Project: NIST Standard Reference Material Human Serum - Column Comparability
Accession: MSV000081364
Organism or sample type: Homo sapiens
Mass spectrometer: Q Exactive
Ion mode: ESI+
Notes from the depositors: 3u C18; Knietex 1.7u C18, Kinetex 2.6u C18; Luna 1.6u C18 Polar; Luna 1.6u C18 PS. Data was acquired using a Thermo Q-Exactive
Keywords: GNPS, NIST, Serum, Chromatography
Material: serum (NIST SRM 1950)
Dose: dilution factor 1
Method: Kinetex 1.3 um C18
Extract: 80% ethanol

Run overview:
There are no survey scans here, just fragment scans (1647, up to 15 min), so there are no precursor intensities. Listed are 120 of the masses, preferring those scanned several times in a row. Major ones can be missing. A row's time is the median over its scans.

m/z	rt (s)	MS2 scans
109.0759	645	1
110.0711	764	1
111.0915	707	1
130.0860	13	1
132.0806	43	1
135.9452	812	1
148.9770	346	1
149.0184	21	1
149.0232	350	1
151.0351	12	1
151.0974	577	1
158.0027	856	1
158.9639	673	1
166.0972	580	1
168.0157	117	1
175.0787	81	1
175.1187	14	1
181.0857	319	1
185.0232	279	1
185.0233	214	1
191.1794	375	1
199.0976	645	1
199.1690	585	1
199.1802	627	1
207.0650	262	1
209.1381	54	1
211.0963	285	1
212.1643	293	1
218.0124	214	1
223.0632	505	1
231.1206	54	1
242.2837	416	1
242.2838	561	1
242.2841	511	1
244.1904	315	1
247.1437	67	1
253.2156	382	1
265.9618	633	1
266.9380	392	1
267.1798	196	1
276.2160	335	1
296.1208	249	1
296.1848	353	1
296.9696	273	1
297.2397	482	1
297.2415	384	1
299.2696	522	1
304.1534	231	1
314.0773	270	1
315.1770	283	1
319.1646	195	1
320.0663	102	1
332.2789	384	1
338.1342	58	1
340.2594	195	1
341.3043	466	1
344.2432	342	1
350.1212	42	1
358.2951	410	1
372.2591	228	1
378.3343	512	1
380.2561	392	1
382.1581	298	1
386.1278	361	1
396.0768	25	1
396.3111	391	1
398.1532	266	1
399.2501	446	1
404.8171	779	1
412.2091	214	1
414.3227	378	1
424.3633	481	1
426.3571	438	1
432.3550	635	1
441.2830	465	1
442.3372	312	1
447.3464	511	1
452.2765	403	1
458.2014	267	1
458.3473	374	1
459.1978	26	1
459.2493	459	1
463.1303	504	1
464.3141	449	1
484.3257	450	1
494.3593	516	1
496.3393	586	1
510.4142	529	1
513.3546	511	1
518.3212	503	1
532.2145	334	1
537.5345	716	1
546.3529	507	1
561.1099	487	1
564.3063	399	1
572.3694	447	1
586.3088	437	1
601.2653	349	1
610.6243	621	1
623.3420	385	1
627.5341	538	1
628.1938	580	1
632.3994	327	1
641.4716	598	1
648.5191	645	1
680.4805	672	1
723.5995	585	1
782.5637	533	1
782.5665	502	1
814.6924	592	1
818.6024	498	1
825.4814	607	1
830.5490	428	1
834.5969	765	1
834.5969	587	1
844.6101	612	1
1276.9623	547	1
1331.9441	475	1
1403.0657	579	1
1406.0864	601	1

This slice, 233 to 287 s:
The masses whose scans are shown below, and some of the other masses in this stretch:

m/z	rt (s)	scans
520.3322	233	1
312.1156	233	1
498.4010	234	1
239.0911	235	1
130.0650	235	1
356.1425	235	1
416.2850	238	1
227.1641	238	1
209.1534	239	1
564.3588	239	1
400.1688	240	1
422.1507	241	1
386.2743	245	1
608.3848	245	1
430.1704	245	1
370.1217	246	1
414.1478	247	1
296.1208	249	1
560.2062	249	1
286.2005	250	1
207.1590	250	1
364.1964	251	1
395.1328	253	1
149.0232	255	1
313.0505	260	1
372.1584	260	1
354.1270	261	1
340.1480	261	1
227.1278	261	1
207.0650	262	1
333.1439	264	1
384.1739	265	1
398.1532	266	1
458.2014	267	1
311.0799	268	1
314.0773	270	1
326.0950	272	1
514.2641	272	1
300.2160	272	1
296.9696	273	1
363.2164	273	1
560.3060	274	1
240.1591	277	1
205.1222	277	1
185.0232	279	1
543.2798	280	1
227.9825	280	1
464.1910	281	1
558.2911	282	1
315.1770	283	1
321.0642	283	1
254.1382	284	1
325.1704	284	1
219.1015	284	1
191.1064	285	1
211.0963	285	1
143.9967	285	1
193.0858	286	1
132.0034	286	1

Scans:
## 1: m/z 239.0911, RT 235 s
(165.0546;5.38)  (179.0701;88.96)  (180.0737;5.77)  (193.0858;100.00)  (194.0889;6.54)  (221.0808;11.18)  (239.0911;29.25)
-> Ion C12H15O5+, likely [M+H]+ of C12H14O5; structure open.
Structure candidates for C12H14O5 [M+H]+, most likely first:
  40% 3-carboxy-4-methyl-5-propylene-2-furanpropanoic acid, CC=Cc1oc(CCC(=O)O)c(C(=O)O)c1C
  5% 3,4-dimethyl-5-carboxyethyl-2-furanacrylic acid, Cc1c(C=CC(=O)O)oc(CCC(=O)O)c1C
  55% something else
Assigned peaks:
  239.0911: C12H15O5+ precursor
  221.0808: C12H13O4+ (loss of H2O)
  193.0858: C11H13O3+ (loss of CH2O2)
  179.0701: C10H11O3+ (loss of C2H4O2)
  165.0546: C9H9O3+ (loss of C3H6O2)

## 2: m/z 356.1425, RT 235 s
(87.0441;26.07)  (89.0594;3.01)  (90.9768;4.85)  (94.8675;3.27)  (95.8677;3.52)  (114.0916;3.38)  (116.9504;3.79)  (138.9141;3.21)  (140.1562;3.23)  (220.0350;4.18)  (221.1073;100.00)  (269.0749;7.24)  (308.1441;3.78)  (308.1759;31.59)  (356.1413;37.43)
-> Ion C19H22N3O2S+, likely [M+H]+ of C19H21N3O2S; structure open. Likely class: Benzothiazepines.
Structure candidates for C19H21N3O2S [M+H]+, most likely first:
  22% O=S1c2ccccc2N=C(N2CCN(CCO)CC2)c2ccccc21 (in silico)
  78% something else
Assigned peaks:
  356.1413: C19H22N3O2S+ precursor
  308.1759: C19H22N3O+ (loss of OS)
  269.0749: C15H13N2OS+ (loss of C4H9NO)
  221.1073: C15H13N2+
  87.0441: C4H7O2+

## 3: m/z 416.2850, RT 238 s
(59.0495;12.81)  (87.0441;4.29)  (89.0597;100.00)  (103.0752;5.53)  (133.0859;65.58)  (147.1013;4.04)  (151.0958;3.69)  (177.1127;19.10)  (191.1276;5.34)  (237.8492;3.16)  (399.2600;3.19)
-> Ion C18H42NO9+, likely [M+NH4]+ of C18H38O9; structure open. Likely class: Organooxygen compounds.
Structure candidates for C18H38O9 [M+NH4]+, most likely first:
  13% CC(O)COC(C)COCCOCCOCCOCCOCCOCCO (in silico)
  5% COCCOCCOCCOCCOCCOCCOCCOCCCO
  5% COCCOCCOCCOCCOCCOCCOCCOCCOC
  3% CC(CO)OCC(C)OCCOCCOCCOCCOCCOCCO (in silico)
  74% something else
Assigned peaks:
  191.1276: C9H19O4+
  177.1127: C8H17O4+
  147.1013: C7H15O3+
  133.0859: C6H13O3+
  103.0752: C5H11O2+
  89.0597: C4H9O2+
  87.0441: C4H7O2+
  59.0495: C3H7O+

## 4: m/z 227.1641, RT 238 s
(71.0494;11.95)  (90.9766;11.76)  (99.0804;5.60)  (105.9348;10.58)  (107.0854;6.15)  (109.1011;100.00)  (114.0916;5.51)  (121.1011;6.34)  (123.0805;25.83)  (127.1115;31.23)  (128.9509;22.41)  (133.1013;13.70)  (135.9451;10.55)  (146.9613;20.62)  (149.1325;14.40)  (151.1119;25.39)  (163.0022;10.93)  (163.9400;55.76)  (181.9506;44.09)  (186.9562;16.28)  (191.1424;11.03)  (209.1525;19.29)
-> Ion C13H23O3+, likely [M+H]+ of C13H22O3; structure open.
Structure candidates for C13H22O3 [M+H]+, most likely first:
  14% 6,6-dimethyl-2,5,10-undecanetrione, CC(=O)CCCC(C)(C)C(=O)CCC(C)=O
  86% something else
Assigned peaks:
  209.1525: C13H21O2+ (loss of H2O)
  191.1424: C13H19O+ (loss of 2 H2O)
  151.1119: C10H15O+ (loss of C3H8O2)
  149.1325: C11H17+ (loss of C2H6O3)
  133.1013: C10H13+
  127.1115: C8H15O+
  123.0805: C8H11O+
  121.1011: C9H13+
  109.1011: C8H13+
  107.0854: C8H11+
  99.0804: C6H11O+
  71.0494: C4H7O+

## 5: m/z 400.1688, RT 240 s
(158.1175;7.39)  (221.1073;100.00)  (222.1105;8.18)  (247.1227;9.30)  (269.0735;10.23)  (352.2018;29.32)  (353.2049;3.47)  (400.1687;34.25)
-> Neutral formula C21H25N3O3S ([M+H]+); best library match Quetiapine Sulfoxide, SMILES C1CN(CCOCCO)CCN1C1=Nc2ccccc2[S+]([O-])c2ccccc21. (Organoheterocyclic compounds / Benzothiazepines).
Assigned peaks:
  400.1687: C21H26N3O3S+ precursor
  352.2018: C21H26N3O2+ (loss of OS)
  269.0735: C15H13N2OS+
  247.1227: C17H15N2+
  221.1073: C15H13N2+
  158.1175: C8H16NO2+

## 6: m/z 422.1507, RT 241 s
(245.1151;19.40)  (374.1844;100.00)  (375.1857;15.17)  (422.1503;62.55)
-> Elutes with scan 5, and together they fit one molecule, C21H25N3O3S, as [M+H]+ there and [M+Na]+ here. C21H25N3O3S, seen as [M+Na]+; assigned to Quetiapine Sulfoxide, [O-][S+]1c2ccccc2N=C(N2CCN(CCOCCO)CC2)c2ccccc21. Likely class: Benzothiazepines. This ion alone may not settle the call.
Assigned peaks:
  422.1503: C21H25N3NaO3S+ precursor
  374.1844: C21H25N3NaO2+ (loss of OS)
  245.1151: C13H18NaO3+

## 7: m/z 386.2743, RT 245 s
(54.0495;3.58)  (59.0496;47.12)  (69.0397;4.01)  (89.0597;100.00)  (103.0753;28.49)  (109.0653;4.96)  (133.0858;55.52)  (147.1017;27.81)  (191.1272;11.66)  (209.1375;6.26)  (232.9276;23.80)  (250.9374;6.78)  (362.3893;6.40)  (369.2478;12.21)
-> Ion C17H40NO8+, likely [M+NH4]+ of C17H36O8; structure open. Likely class: Organooxygen compounds.
Assigned peaks:
  369.2478: C17H37O8+ (loss of NH3)
  209.1375: C9H21O5+
  191.1272: C9H19O4+
  147.1017: C7H15O3+
  133.0858: C6H13O3+
  109.0653: C7H9O+
  103.0753: C5H11O2+
  89.0597: C4H9O2+
  59.0496: C3H7O+

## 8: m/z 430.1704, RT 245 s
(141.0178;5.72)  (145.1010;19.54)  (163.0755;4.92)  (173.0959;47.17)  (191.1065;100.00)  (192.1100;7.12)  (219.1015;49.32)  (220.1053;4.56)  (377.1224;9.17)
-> Ion C19H28NO10+, likely [M+NH4]+ of C19H24O10; structure open.
Structure candidates for C19H24O10 [M+NH4]+, most likely first:
  14% CC(Cc1ccc(C(C)C(=O)OC2OC(C(=O)O)C(O)C(O)C2O)cc1)C(=O)O
  4% CC(Cc1ccc(C(C)C(=O)O)cc1)C(=O)OC1OC(C(=O)O)C(O)C(O)C1O (in silico)
  82% something else
Assigned peaks:
  377.1224: C19H21O8+ (loss of 2 H2O + NH3)
  219.1015: C13H15O3+
  191.1065: C12H15O2+
  173.0959: C12H13O+
  163.0755: C10H11O2+
  145.1010: C11H13+
  141.0178: C6H5O4+

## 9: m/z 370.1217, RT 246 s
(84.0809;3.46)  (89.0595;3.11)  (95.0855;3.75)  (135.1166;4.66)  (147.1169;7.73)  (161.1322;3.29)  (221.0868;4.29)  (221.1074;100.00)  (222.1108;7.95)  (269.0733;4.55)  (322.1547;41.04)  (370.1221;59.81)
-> Ion C19H20N3O3S+, likely [M+H]+ of C19H19N3O3S; structure open. Likely class: Benzothiazepines.
Structure candidates for C19H19N3O3S [M+H]+, most likely first:
  22% O=C(O)CN1CCN(C2=Nc3ccccc3S(=O)c3ccccc32)CC1 (in silico)
  78% something else
Assigned peaks:
  370.1221: C19H20N3O3S+ precursor
  322.1547: C19H20N3O2+ (loss of OS)
  269.0733: C15H13N2OS+
  221.1074: C15H13N2+
  147.1169: C11H15+
  135.1166: C10H15+

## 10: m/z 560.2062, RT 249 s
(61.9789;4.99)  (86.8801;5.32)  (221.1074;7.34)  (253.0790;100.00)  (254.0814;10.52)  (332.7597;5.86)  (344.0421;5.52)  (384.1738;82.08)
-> Ion C27H34N3O8S+, likely [M+H]+ of C27H33N3O8S; structure open. Likely class: Benzothiazepines.
Structure candidates for C27H33N3O8S [M+H]+, most likely first:
  22% O=C(O)C1OC(OCCOCCN2CCN(C3=Nc4ccccc4Sc4ccccc43)CC2)C(O)C(O)C1O (in silico)
  3% O=COC1OC(OCCOCCN2CCN(C3=Nc4ccccc4Sc4ccccc43)CC2)C(O)C(O)C1O
  75% something else
Assigned peaks:
  384.1738: C21H26N3O2S+
  344.0421: C13H14NO8S+
  253.0790: C15H13N2S+
  221.1074: C15H13N2+

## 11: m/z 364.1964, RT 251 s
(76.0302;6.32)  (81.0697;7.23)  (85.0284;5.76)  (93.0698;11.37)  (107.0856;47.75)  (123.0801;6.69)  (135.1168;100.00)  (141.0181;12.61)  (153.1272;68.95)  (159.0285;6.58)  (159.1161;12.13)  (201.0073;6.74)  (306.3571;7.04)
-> Level 3: related to the [M+NH4]+ ion of 2-(hydroxymethyl)-6-(6-hydroxy-6-methyl-3-propan-2-ylcyclohex-3-en-1-yl)oxyoxane-3,4,5-triol, CC(C)C1=CCC(C)(O)C(OC2OC(CO)C(O)C(O)C2O)C1, with +O -H2 (+13.9793 Da). Formula C16H26O8, [M+NH4]+. Probably CH2 oxidized to a carbonyl; the site is not known. The scaffold is a hypothesis.
Assigned peaks:
  159.0285: C6H7O5+
  153.1272: C10H17O+
  141.0181: C6H5O4+
  135.1168: C10H15+
  123.0801: C8H11O+
  107.0856: C8H11+
  93.0698: C7H9+
  85.0284: C4H5O2+
  81.0697: C6H9+

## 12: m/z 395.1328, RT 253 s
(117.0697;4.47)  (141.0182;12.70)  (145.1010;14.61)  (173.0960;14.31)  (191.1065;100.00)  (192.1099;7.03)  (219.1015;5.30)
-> The ion is C19H23O9+.
Assigned peaks:
  219.1015: C13H15O3+
  191.1065: C12H15O2+
  173.0960: C12H13O+
  145.1010: C11H13+
  141.0182: C6H5O4+
  117.0697: C9H9+

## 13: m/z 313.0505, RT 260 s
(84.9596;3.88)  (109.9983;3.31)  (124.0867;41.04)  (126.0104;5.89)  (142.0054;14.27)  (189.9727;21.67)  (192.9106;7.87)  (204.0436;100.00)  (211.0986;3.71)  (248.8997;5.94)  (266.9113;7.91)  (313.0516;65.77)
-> Ion formula probably C12H14ClN4O2S+.

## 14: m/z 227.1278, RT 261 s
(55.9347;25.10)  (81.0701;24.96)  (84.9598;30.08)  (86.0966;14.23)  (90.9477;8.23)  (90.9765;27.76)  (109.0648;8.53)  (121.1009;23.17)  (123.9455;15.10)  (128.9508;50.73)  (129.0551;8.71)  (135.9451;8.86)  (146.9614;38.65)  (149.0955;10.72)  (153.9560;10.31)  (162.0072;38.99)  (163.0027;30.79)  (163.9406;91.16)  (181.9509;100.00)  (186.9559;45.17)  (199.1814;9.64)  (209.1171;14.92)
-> Losses from the precursor: H2O to 209.1171, C6H10O4 to 81.0701. Small ions: 129.0551 C6H9O3+, 121.1009 C9H13+, 109.0648 C7H9O+, 86.0966 C5H12N+, 81.0701 C6H9+.

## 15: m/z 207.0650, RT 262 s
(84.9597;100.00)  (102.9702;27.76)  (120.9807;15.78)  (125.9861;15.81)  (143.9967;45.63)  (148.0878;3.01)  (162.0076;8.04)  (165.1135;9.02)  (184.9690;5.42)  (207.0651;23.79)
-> Reads as calcium adduct ion (CaC5H15N2O4+).

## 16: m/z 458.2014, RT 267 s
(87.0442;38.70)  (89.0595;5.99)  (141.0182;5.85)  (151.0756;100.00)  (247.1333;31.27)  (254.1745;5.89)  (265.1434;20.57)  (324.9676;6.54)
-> Ion C21H32NO10+, likely [M+NH4]+ of C21H28O10; structure open. Likely class: Organooxygen compounds.
Structure candidates for C21H28O10 [M+NH4]+, most likely first:
  36% gamma-CEHC glucuronide, Cc1c(OC2OC(C(=O)O)C(O)C(O)C2O)cc2c(c1C)OC(C)(CCC(=O)O)CC2
  4% Cc1c(O)cc2c(c1C)OC(C)(CCC(=O)OC1OC(C(=O)O)C(O)C(O)C1O)CC2 (in silico)
  60% something else
Assigned peaks:
  265.1434: C15H21O4+
  254.1745: C14H24NO3+
  247.1333: C15H19O3+
  151.0756: C9H11O2+
  141.0182: C6H5O4+
  89.0595: C4H9O2+
  87.0442: C4H7O2+

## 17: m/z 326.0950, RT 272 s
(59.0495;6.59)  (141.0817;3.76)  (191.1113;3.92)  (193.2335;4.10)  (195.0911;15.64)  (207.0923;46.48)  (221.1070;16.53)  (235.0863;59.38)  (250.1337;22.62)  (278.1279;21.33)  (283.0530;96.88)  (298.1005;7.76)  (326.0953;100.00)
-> Ion formula probably C17H16N3O2S+.
Assigned peaks:
  326.0953: C17H16N3O2S+ precursor
  298.1005: C16H16N3OS+ (loss of CO)
  283.0530: C15H11N2O2S+ (loss of C2H5N)
  278.1279: C17H16N3O+ (loss of OS)
  250.1337: C16H16N3+ (loss of CO2S)
  235.0863: C15H11N2O+ (loss of C2H5NOS)
  221.1070: C15H13N2+
  207.0923: C14H11N2+
  195.0911: C13H11N2+
  59.0495: C3H7O+

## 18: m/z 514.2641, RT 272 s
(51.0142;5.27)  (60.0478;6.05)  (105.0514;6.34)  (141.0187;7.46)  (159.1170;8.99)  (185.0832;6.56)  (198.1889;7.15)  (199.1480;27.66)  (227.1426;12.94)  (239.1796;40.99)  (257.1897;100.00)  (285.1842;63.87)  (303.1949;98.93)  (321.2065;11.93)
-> Ranked ion formulas (unconfirmed): C25H40NO10+ 0.85. Top candidate: [M+NH4]+ of C25H36O10. Assuming C25H40NO10+: assigned product ions: 321.2065 C19H29O4+, 303.1949 C19H27O3+, 285.1842 C19H25O2+, 257.1897 C18H25O+, 239.1796 C18H23+, 227.1426 C16H19O+, 199.1480 C15H19+, 159.1170 C12H15+, 141.0187 C6H5O4+.

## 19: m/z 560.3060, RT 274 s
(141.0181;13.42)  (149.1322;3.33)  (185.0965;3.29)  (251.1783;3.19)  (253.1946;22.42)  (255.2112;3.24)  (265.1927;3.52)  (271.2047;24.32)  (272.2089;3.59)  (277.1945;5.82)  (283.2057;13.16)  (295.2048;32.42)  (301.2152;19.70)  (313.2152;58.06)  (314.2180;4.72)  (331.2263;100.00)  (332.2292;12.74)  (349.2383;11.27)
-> Ion C27H46NO11+, likely [M+NH4]+ of C27H42O11; structure open. Likely class: Steroids and steroid derivatives.
Structure candidates for C27H42O11 [M+NH4]+, most likely first:
  12% CC12CCC(OC3OC(C(=O)O)C(O)C(O)C3O)CC1CCC1C2C(O)CC2(C)C1CCC2(O)C(=O)CO
  9% Cortolone-3-glucuronide, CC12CC(OC3OC(C(=O)O)C(O)C(O)C3O)CCC1CCC1C2C(=O)CC2(C)C1CCC2(O)C(O)CO
  79% something else
Assigned peaks:
  349.2383: C21H33O4+
  331.2263: C21H31O3+
  301.2152: C20H29O2+
  295.2048: C21H27O+
  283.2057: C20H27O+
  277.1945: C21H25+
  271.2047: C19H27O+
  253.1946: C19H25+
  141.0181: C6H5O4+

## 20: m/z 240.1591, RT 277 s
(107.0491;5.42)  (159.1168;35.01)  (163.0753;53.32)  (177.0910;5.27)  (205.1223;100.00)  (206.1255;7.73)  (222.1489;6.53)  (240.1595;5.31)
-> [M+NH4]+ of C13H18O3, probably 2-Hydroxyibuprofen, CC(C(=O)O)c1ccc(CC(C)(C)O)cc1. Likely class: Phenylpropanoic acids.
Structure candidates for C13H18O3 [M+NH4]+, most likely first:
  82% 2-Hydroxyibuprofen, CC(C(=O)O)c1ccc(CC(C)(C)O)cc1
  18% something else
Assigned peaks:
  240.1595: C13H22NO3+ precursor
  222.1489: C13H20NO2+ (loss of H2O)
  205.1223: C13H17O2+ (loss of H2O + NH3)
  177.0910: C11H13O2+
  163.0753: C10H11O2+
  159.1168: C12H15+
  107.0491: C7H7O+

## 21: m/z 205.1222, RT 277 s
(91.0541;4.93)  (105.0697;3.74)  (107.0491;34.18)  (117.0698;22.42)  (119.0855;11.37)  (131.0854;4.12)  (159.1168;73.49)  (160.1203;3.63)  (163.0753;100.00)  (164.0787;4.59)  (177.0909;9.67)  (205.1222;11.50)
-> Elutes with scan 20, and together they fit one molecule, C13H18O3, as [M+NH4]+ there and [M+H-H2O]+ here. So this ion is probably C13H17O2+.
Assigned peaks:
  205.1222: C13H17O2+ precursor
  177.0909: C11H13O2+ (loss of C2H4)
  163.0753: C10H11O2+ (loss of C3H6)
  159.1168: C12H15+ (loss of CH2O2)
  131.0854: C10H11+ (loss of C3H6O2)
  119.0855: C9H11+ (loss of C4H6O2)
  117.0698: C9H9+ (loss of C4H8O2)
  107.0491: C7H7O+ (loss of C6H10O)
  91.0541: C7H7+

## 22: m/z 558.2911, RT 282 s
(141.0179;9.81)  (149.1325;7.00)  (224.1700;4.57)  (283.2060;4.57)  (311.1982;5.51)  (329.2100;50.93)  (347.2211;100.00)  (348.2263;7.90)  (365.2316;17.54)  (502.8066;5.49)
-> Ion C27H44NO11+, likely [M+NH4]+ of C27H40O11; structure open. Likely class: Steroids and steroid derivatives.
Structure candidates for C27H40O11 [M+NH4]+, most likely first:
  38% CC12CCC(OC3OC(C(=O)O)C(O)C(O)C3O)CC1CCC1C2C(=O)CC2(C)C1CCC2(O)C(=O)CO
  21% CC12CCC(O)CC1CCC1C2C(=O)CC2(C)C1CCC2(O)C(=O)COC1OC(C(=O)O)C(O)C(O)C1O
  4% Tetrahydroaldosterone-3-glucuronide, CC12CCC(OC3OC(C(=O)O)C(O)C(O)C3O)CC1CCC1C2C2CC3(C(O)O2)C(C(=O)CO)CCC13
  37% something else
Assigned peaks:
  365.2316: C21H33O5+
  347.2211: C21H31O4+
  329.2100: C21H29O3+
  283.2060: C20H27O+
  149.1325: C11H17+
  141.0179: C6H5O4+

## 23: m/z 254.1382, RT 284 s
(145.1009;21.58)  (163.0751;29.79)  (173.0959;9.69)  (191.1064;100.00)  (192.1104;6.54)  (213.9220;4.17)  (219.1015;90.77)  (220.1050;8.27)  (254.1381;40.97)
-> C13H16O4, seen as [M+NH4]+; assigned to Ibuprofen carboxy acid, CC(Cc1ccc(C(C)C(=O)O)cc1)C(=O)O. Likely class: Phenylpropanoic acids.
Structure candidates for C13H16O4 [M+NH4]+, most likely first:
  92% Ibuprofen carboxy acid, CC(Cc1ccc(C(C)C(=O)O)cc1)C(=O)O
  8% something else
Assigned peaks:
  254.1381: C13H20NO4+ precursor
  219.1015: C13H15O3+ (loss of H2O + NH3)
  191.1064: C12H15O2+ (loss of CH5NO2)
  173.0959: C12H13O+
  163.0751: C10H11O2+ (loss of C3H9NO2)
  145.1009: C11H13+

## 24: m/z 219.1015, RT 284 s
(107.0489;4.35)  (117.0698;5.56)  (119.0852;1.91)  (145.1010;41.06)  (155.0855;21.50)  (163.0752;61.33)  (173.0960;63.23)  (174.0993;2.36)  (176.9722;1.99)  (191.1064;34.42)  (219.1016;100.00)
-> Appears at about the same time as scan 23, and the two masses fit one molecule, C13H16O4, as [M+NH4]+ there and [M+H-H2O]+ here. That would make the ion C13H15O3+.
Assigned peaks:
  219.1016: C13H15O3+ precursor
  191.1064: C12H15O2+ (loss of CO)
  173.0960: C12H13O+ (loss of CH2O2)
  163.0752: C10H11O2+ (loss of C3H4O)
  155.0855: C12H11+ (loss of CH2O2 + H2O)
  145.1010: C11H13+ (loss of C2H2O3)
  117.0698: C9H9+
  107.0489: C7H7O+

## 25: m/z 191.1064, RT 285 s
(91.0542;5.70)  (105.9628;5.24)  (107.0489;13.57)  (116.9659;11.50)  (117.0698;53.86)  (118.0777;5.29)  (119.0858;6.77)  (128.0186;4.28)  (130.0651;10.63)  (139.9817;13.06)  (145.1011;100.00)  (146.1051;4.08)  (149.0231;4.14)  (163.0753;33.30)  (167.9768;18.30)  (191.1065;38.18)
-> The ion is C12H15O2+. May be an in-source fragment.
Assigned peaks:
  191.1065: C12H15O2+ precursor
  163.0753: C10H11O2+ (loss of C2H4)
  145.1011: C11H13+ (loss of CH2O2)
  119.0858: C9H11+ (loss of C3H4O2)
  117.0698: C9H9+ (loss of C3H6O2)
  107.0489: C7H7O+ (loss of C5H8O)
  91.0542: C7H7+

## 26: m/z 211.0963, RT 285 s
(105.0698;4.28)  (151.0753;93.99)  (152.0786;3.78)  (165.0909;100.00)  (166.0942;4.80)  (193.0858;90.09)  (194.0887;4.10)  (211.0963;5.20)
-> Tentatively 3-(3,5-dimethoxyphenyl)propanoic acid, COc1cc(CCC(=O)O)cc(OC)c1 or a related isomer (C11H14O4, [M+H]+). Likely class: Phenylpropanoic acids.
Structure candidates for C11H14O4 [M+H]+, most likely first:
  38% 3-(3,5-dimethoxyphenyl)propanoic acid, COc1cc(CCC(=O)O)cc(OC)c1
  62% something else
Assigned peaks:
  211.0963: C11H15O4+ precursor
  193.0858: C11H13O3+ (loss of H2O)
  165.0909: C10H13O2+ (loss of CH2O2)
  151.0753: C9H11O2+ (loss of C2H4O2)
  105.0698: C8H9+

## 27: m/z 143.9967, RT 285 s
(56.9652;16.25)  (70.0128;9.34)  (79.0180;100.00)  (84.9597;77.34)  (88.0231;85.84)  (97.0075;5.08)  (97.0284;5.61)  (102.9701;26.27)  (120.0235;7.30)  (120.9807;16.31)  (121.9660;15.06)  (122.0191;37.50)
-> Likely inorganic or metal-containing ion. A better scan would help confirm this.

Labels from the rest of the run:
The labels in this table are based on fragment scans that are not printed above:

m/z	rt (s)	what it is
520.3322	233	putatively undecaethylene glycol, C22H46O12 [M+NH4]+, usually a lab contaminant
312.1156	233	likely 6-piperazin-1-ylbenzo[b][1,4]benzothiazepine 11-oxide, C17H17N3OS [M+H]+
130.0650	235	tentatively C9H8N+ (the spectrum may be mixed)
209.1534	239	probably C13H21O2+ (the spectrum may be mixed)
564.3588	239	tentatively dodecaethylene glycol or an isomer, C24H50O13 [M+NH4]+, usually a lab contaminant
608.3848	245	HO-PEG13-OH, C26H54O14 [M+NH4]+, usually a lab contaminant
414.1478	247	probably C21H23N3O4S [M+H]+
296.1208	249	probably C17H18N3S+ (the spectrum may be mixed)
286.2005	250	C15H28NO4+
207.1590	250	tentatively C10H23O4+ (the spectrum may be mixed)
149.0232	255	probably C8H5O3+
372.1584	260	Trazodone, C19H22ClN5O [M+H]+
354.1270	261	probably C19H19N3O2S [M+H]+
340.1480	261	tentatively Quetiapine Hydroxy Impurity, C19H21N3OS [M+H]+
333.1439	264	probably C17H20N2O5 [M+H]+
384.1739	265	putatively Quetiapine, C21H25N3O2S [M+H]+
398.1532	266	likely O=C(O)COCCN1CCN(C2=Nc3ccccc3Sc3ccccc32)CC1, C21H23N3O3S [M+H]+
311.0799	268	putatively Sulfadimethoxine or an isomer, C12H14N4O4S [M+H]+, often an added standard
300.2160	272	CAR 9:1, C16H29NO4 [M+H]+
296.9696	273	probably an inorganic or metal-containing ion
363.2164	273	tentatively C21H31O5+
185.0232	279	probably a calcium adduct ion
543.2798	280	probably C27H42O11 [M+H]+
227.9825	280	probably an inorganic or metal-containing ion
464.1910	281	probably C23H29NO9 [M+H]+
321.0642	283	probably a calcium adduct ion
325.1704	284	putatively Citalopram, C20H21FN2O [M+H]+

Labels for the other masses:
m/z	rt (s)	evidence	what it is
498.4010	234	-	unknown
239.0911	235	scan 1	probably C12H14O5 [M+H]+
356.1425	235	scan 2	probably C19H21N3O2S [M+H]+
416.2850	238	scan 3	probably C18H38O9 [M+NH4]+
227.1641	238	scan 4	probably C13H22O3 [M+H]+
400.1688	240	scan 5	putatively Quetiapine Sulfoxide, C21H25N3O3S [M+H]+
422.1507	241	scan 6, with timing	probably [M+Na]+ of the molecule that gives 400.1688 (putatively Quetiapine Sulfoxide)
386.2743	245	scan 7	probably C17H36O8 [M+NH4]+
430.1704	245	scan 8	probably C19H24O10 [M+NH4]+
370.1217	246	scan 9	probably C19H19N3O3S [M+H]+
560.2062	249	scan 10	probably C27H33N3O8S [M+H]+
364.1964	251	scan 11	probably C16H26O8 [M+NH4]+
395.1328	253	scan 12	C19H23O9+
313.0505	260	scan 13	tentatively C12H14ClN4O2S+
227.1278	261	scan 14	unknown
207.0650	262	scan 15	probably a calcium adduct ion
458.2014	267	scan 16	probably C21H28O10 [M+NH4]+
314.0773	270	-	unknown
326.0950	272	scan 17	tentatively C17H16N3O2S+
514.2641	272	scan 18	unknown
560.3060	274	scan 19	probably C27H42O11 [M+NH4]+
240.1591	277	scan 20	likely 2-Hydroxyibuprofen, C13H18O3 [M+NH4]+
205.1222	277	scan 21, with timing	probably [M+H-H2O]+ of the molecule that gives 240.1591 (likely 2-Hydroxyibuprofen)
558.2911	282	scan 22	probably C27H40O11 [M+NH4]+
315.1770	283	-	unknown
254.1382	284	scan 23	Ibuprofen carboxy acid, C13H16O4 [M+NH4]+
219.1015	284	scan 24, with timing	probably [M+H-H2O]+ of the molecule that gives 254.1382 (Ibuprofen carboxy acid)
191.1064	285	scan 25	C12H15O2+
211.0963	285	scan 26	tentatively 3-(3,5-dimethoxyphenyl)propanoic acid or an isomer, C11H14O4 [M+H]+
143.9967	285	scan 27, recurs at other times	probably an inorganic or metal-containing ion (perhaps background, or a peak's tail)
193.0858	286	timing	probably [M+H-H2O]+ of the molecule that gives 211.0963 (tentatively 3-(3,5-dimethoxyphenyl)propanoic acid or an isomer)
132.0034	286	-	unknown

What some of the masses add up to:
- At 240 s, 2 masses probably come from one molecule, putatively Quetiapine Sulfoxide (C21H25N3O3S): 400.1688 [M+H]+ and 422.1507 [M+Na]+.
- At 277 s, 2 masses probably come from one molecule, likely 2-Hydroxyibuprofen (C13H18O3): 240.1591 [M+NH4]+ and 205.1222 [M+H-H2O]+.
- At 284 s, 2 masses probably come from one molecule, Ibuprofen carboxy acid (C13H16O4): 254.1382 [M+NH4]+ and 219.1015 [M+H-H2O]+.
- At 285 s, 2 masses probably come from one molecule, tentatively 3-(3,5-dimethoxyphenyl)propanoic acid or an isomer (C11H14O4): 211.0963 [M+H]+ and 193.0858 [M+H-H2O]+.